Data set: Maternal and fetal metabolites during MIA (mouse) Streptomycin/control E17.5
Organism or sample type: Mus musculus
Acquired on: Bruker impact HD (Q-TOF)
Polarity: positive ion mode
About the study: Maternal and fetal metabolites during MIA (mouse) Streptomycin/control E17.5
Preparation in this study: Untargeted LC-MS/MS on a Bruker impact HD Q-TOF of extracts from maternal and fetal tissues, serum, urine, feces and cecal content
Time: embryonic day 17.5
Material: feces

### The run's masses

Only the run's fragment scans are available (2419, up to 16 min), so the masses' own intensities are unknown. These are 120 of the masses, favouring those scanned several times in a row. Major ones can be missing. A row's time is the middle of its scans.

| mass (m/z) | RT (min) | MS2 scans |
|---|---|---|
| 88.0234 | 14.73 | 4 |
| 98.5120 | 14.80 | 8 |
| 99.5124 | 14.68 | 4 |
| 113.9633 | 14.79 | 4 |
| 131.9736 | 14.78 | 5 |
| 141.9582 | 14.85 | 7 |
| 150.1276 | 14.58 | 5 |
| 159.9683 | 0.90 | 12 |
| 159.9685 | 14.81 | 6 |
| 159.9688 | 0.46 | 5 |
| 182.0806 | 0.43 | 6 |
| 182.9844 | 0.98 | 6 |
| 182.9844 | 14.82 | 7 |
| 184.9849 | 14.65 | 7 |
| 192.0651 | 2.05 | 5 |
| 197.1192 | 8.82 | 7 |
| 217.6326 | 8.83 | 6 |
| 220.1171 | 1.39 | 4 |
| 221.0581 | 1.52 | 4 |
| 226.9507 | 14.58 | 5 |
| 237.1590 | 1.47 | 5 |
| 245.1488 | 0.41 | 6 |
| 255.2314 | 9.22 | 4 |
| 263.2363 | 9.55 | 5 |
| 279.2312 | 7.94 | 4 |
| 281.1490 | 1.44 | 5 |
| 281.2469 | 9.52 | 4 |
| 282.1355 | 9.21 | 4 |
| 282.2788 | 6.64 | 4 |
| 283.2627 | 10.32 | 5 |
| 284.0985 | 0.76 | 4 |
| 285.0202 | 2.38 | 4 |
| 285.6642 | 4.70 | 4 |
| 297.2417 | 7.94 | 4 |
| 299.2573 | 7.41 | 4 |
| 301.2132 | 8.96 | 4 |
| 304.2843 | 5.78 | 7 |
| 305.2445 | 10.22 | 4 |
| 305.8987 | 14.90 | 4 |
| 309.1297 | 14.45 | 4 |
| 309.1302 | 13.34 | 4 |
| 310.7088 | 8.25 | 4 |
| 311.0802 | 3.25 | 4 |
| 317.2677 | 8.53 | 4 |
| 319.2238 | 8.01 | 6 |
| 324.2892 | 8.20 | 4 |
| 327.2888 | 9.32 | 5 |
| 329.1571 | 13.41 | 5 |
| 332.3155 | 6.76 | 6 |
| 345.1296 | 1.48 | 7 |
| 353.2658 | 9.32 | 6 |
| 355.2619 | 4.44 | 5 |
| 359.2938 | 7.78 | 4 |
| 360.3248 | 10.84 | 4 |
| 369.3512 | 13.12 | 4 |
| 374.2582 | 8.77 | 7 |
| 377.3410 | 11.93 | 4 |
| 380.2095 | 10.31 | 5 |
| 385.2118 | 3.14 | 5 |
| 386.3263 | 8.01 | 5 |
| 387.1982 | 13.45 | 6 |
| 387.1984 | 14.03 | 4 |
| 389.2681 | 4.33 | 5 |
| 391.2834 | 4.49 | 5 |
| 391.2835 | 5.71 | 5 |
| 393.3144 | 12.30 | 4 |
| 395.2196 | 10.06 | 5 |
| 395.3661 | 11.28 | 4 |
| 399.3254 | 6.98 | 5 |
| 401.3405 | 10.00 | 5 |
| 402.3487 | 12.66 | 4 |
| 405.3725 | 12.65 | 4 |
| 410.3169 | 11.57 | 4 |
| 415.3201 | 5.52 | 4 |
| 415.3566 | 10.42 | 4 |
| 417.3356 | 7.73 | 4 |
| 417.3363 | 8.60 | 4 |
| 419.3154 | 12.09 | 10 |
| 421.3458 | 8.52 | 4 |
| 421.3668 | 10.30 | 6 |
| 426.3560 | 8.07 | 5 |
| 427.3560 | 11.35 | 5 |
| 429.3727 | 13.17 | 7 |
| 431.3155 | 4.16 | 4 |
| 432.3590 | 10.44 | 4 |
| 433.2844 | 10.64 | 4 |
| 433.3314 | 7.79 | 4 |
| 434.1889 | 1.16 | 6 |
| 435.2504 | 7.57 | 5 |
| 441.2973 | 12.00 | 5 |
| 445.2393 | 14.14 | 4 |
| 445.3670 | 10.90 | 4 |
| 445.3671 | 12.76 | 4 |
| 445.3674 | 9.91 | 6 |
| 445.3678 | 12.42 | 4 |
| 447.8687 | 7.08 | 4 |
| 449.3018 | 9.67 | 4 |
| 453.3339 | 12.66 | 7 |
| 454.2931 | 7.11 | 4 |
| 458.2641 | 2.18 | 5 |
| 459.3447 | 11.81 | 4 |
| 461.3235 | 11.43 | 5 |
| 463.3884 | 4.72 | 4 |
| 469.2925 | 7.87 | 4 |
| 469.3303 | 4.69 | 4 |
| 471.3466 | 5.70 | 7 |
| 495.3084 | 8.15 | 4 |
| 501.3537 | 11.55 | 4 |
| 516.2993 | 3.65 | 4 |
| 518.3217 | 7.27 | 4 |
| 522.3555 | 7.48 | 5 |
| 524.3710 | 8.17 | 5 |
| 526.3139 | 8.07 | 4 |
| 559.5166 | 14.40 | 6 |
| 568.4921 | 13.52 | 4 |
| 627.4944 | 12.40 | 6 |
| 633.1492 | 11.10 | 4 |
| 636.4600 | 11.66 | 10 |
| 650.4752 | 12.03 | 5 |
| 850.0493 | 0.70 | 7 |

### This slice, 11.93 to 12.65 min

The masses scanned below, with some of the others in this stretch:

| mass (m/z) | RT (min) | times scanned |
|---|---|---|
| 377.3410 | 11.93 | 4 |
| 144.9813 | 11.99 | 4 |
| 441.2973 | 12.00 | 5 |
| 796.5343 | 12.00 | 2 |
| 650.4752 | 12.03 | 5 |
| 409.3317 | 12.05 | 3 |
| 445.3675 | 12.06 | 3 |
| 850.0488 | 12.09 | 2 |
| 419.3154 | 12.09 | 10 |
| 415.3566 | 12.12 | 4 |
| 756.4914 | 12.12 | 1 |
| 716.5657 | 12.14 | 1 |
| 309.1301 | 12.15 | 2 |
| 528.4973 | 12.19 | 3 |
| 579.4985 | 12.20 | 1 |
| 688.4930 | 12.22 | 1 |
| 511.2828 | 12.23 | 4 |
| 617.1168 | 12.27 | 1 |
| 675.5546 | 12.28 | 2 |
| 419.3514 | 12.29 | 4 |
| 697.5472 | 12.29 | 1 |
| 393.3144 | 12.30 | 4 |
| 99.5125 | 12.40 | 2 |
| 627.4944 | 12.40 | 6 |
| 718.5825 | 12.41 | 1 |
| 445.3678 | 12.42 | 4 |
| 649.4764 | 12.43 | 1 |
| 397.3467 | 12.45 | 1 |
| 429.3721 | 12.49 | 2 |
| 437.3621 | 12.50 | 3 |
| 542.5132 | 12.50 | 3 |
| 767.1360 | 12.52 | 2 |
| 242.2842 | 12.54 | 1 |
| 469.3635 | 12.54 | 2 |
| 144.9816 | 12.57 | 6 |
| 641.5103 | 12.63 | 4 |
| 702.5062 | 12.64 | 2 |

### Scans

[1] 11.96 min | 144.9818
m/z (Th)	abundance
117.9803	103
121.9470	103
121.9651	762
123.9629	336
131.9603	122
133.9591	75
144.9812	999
Reads as inorganic or metal-containing ion. (p = 0.80)

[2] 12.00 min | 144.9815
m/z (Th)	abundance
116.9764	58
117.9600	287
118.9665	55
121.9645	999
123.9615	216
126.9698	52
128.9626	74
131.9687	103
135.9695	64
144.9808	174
Reads as inorganic or metal-containing ion. (p = 0.80)

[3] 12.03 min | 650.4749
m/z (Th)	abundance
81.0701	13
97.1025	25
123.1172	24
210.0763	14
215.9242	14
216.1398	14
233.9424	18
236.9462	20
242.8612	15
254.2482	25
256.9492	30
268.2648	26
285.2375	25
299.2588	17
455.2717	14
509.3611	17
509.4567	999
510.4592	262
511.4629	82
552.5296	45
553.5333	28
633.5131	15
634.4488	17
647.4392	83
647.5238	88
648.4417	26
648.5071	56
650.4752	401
[M+H]+ of PE 29:0, C34H68NO8P (rule-based lipid annotation).
Peaks: 509.4567: C32H61O4+; 650.4752: precursor

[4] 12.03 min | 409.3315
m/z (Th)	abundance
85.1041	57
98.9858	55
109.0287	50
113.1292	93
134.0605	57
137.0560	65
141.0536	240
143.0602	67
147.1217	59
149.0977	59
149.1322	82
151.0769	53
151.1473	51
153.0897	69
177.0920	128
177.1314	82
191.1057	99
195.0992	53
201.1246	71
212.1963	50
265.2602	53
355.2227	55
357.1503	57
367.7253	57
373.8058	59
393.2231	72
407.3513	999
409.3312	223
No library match. No confident formula. Small ions: 151.1473 C11H19+, 149.1322 C11H17+, 143.0602 C9H7N2+.

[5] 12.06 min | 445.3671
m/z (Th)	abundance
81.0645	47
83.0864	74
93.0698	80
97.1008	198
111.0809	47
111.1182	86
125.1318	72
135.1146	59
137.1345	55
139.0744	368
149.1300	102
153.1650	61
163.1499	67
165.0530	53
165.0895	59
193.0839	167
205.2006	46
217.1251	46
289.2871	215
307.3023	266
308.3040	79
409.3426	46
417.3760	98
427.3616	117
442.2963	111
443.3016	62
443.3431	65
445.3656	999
Best ion formula, uncertain: C29H49O3+. This scan alone may not settle the call.

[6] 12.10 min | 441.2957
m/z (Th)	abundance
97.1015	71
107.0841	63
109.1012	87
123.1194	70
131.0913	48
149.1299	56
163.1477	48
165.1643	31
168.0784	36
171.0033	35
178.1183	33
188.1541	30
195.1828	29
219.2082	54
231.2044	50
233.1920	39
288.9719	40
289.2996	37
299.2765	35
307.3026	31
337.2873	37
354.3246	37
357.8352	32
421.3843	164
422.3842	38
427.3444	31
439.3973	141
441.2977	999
The ion is C26H42NaO4+. This ion alone may not settle the call.

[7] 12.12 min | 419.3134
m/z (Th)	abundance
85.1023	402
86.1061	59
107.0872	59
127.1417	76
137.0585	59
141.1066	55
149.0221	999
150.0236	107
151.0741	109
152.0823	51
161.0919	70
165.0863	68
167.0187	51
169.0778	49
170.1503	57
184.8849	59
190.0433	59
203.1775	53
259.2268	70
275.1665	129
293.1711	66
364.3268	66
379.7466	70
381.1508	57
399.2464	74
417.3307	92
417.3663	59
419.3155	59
Ion C26H43O4+, likely [M+H]+ of C26H42O4; structure open. This scan alone may not settle the call. (p = 0.79).
Peaks: 137.0585: C8H9O2+; 149.0221: C8H5O3+; 151.0741: C9H11O2+; 259.2268: C15H31O3+; 419.3155: precursor
Candidates for C26H42O4 [M+H]+, with the chance of each: Diisononyl phthalate, CC(C)CCCCCCOC(=O)c1ccccc1C(=O)OCCCCCCC(C)C (23%); Octyl decyl phthalate, CCCCCCCCCCOC(=O)c1ccccc1C(=O)OCCCCCCCC (6%); bis(4,5,5-trimethylhexyl) benzene-1,2-dicarboxylate, CC(CCCOC(=O)c1ccccc1C(=O)OCCCC(C)C(C)(C)C)C(C)(C)C (4%); bis(4,5-dimethylheptyl) benzene-1,2-dicarboxylate, CCC(C)C(C)CCCOC(=O)c1ccccc1C(=O)OCCCC(C)C(C)CC (4%); bis(3,4,4-trimethylhexyl) benzene-1,2-dicarboxylate, CCC(C)(C)C(C)CCOC(=O)c1ccccc1C(=O)OCCC(C)C(C)(C)CC (4%); not listed (59%)

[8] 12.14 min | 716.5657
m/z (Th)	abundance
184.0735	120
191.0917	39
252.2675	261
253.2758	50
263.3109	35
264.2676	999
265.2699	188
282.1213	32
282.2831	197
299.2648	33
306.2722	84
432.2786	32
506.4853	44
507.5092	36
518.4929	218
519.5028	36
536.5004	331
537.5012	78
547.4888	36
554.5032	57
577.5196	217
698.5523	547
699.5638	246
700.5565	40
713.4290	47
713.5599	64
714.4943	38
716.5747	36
C40H77NO9, [M+H]+: HexCer 34:1;O3 or an isomer (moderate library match).
Peaks: 252.2675: C17H34N+; 264.2676: C18H34N+; 518.4929: C34H64NO2+; 536.5004: C34H66NO3+

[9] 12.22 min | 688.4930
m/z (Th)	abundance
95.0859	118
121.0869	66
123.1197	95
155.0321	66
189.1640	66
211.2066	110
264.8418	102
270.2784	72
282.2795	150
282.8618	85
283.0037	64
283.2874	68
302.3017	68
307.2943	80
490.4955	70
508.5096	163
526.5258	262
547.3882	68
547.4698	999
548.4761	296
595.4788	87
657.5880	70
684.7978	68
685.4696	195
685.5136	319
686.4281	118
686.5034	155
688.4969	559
Lipid: PE 32:2 (C37H70NO8P, [M+H]+).
Peaks: 95.0859: C7H11+; 189.1640: C14H21+; 270.2784: C17H36NO+; 490.4955: C33H64NO+; 547.4698: C35H63O4+; 688.4969: precursor

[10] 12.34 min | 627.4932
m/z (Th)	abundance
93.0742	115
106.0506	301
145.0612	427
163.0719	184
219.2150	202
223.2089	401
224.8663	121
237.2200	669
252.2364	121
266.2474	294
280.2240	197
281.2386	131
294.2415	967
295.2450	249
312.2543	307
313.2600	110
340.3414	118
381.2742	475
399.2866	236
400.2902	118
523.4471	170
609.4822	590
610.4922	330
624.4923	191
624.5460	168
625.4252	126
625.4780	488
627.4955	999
Ion C35H67N2O7+, likely [M+H]+ of C35H66N2O7; structure open. (p = 0.91). Class: Carboxylic acids and derivatives.
Peaks: 145.0612: C5H9N2O3+; 163.0719: C5H11N2O4+; 237.2200: C16H29O+; 266.2474: C17H32NO+; 294.2415: C18H32NO2+; 312.2543: C21H32N2+•; 381.2742: C21H37N2O4+; 523.4471: C31H59N2O4+; 609.4822: C35H65N2O6+ (H2O lost); 610.4922: C35H66N2O6+•; 627.4955: precursor
Candidates for C35H66N2O7 [M+H]+, with the chance of each: NAGlySer 14:0/16:0, CCCCCCCCCCCCCC(=O)OC(CCCCCCCC)CCCCCCC(=O)NCC(=O)NC(CO)C(=O)O (8%); CCCCCCCCCCCCCC(=O)OC(CCCCCCCCCCCCC)CC(=O)NCC(=O)NC(CO)C(=O)O (in silico) (4%); CC(C)CCCCCCCCCCC(=O)OC(CCCCCCCCCCC(C)C)CC(=O)NCC(=O)NC(CO)C(=O)O (in silico) (4%); not listed (84%)

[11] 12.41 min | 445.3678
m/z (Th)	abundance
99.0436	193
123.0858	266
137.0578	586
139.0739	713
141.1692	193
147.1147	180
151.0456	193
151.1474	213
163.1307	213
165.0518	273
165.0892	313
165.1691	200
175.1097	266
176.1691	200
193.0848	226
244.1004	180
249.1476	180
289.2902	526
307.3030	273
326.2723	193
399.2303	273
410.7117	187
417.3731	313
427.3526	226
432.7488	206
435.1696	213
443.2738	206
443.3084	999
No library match. No confident formula. Precursor loses CO to 417.3731. Small ions: 151.1474 C11H19+, 99.0436 C5H7O2+.

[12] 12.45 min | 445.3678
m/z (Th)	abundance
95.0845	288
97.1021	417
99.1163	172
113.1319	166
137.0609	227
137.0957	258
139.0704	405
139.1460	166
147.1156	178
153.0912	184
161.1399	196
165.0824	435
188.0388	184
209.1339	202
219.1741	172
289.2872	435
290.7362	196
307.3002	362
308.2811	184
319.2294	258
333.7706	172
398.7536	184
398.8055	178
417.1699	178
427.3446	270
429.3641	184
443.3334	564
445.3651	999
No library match. No confident formula. Small ions: 153.0912 C9H13O2+, 137.0957 C9H13O+, 113.1319 C8H17+, 99.1163 C7H15+.

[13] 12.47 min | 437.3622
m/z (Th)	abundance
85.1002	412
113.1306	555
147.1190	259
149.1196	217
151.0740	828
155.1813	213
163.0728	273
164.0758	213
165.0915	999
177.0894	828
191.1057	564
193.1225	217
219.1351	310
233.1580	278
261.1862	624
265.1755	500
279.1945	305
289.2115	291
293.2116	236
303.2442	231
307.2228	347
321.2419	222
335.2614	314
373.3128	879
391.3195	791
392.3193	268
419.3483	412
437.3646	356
Best ion formula, uncertain: C27H49O4+. This scan alone may not settle the call.

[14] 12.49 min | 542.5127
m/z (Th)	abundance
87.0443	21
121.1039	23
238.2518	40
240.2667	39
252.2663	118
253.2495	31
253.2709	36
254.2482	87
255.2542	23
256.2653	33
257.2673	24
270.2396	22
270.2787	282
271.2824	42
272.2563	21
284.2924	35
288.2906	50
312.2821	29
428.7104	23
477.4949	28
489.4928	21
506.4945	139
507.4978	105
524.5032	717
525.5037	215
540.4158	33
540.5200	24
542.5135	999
Ion C33H68NO4+, likely [M+H]+ of C33H67NO4; structure open. This scan alone may not settle the call. (p = 0.91).
Peaks: 238.2518: C16H32N+; 270.2787: C17H36NO+; 524.5032: C33H66NO3+ (H2O lost); 542.5135: precursor

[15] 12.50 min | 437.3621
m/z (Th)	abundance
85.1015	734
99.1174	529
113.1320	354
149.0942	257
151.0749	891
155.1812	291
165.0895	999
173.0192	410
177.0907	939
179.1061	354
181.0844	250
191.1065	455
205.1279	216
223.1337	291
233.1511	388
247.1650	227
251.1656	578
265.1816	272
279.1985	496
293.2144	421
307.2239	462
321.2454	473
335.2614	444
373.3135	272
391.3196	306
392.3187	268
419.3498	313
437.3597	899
Best ion formula, uncertain: C27H49O4+. This scan alone may not settle the call.

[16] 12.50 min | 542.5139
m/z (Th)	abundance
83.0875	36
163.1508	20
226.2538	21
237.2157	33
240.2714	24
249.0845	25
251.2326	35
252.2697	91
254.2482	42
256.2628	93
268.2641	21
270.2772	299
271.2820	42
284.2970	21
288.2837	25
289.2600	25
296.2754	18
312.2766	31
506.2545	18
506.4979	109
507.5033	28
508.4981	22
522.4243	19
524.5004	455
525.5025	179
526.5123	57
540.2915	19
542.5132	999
The ion is C33H68NO4+. This scan alone may not settle the call.

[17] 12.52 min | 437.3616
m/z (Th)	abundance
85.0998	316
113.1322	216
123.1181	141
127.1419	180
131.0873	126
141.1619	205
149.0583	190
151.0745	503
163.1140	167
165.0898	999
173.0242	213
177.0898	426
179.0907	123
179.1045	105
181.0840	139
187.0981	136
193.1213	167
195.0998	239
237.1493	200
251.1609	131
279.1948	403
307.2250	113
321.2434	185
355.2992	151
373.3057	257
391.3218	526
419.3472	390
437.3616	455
Best ion formula, uncertain: C27H49O4+.

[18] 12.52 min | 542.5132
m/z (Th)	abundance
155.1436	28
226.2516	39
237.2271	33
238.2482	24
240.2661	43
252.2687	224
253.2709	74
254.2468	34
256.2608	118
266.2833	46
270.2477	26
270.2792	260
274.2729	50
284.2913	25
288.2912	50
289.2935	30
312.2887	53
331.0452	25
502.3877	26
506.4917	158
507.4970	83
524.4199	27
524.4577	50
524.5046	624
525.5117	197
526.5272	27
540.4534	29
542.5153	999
The ion is C33H68NO4+.

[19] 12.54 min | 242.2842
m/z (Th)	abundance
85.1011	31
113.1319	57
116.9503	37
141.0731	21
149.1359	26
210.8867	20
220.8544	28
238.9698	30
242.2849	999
The ion is C16H36N+.

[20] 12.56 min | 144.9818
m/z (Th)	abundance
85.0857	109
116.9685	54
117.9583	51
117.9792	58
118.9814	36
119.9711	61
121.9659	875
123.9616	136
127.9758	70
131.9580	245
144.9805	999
Reads as inorganic or metal-containing ion. (p = 0.80)

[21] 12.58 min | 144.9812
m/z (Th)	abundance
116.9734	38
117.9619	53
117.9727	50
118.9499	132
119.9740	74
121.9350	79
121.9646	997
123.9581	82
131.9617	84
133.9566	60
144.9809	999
Reads as inorganic or metal-containing ion. (p = 0.80)

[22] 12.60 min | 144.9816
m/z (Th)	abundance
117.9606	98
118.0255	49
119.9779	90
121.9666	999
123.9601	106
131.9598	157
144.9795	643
Reads as inorganic or metal-containing ion. (p = 0.80)

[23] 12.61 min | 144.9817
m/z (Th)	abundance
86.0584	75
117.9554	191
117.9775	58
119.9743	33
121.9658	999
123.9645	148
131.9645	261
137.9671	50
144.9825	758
Reads as inorganic or metal-containing ion. (p = 0.80)

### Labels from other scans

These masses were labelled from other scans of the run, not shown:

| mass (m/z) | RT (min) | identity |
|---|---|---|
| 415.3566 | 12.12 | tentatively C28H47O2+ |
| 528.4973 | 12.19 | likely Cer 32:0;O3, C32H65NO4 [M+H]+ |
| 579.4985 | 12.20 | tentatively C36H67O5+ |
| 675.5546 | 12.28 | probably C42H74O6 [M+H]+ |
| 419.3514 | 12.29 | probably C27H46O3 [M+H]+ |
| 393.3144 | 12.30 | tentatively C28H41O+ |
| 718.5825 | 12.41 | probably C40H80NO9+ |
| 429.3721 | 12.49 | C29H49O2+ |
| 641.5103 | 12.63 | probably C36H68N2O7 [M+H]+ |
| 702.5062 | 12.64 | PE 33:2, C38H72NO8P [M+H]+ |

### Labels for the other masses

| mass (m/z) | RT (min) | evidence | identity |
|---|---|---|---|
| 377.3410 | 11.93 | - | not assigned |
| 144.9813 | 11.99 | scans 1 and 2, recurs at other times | probably an inorganic or metal-containing ion (perhaps background, or a peak's tail) |
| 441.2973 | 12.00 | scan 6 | probably C26H42NaO4+ |
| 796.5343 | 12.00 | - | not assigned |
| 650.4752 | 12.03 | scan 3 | PE 29:0, C34H68NO8P [M+H]+ |
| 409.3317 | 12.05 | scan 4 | not assigned |
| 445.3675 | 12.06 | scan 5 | tentatively C29H49O3+ |
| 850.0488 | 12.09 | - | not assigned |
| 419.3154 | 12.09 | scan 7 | probably C26H42O4 [M+H]+ |
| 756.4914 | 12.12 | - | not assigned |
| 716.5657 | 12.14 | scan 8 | tentatively HexCer 34:1;O3 or an isomer, C40H77NO9 [M+H]+ |
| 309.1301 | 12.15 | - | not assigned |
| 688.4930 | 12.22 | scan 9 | PE 32:2, C37H70NO8P [M+H]+ |
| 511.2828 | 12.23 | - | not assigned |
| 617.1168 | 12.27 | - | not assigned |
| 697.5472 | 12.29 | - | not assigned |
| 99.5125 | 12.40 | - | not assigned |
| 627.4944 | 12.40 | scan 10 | probably C35H66N2O7 [M+H]+ |
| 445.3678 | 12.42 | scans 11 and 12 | not assigned |
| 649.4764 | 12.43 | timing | probably [M+Na]+ of the molecule that gives 627.4944 (C35H66N2O7) |
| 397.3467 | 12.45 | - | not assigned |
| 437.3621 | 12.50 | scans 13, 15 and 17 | tentatively C27H49O4+ |
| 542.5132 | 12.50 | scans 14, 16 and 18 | probably C33H67NO4 [M+H]+ |
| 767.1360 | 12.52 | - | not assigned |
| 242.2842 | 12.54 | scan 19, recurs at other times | probably C16H36N+ (perhaps background, or a peak's tail) |
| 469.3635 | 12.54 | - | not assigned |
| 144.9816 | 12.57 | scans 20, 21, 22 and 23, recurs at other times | probably an inorganic or metal-containing ion (perhaps background, or a peak's tail) |

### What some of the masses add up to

- At 12.40 min, 2 masses probably come from one molecule, C35H66N2O7: 627.4944 [M+H]+ and 649.4764 [M+Na]+.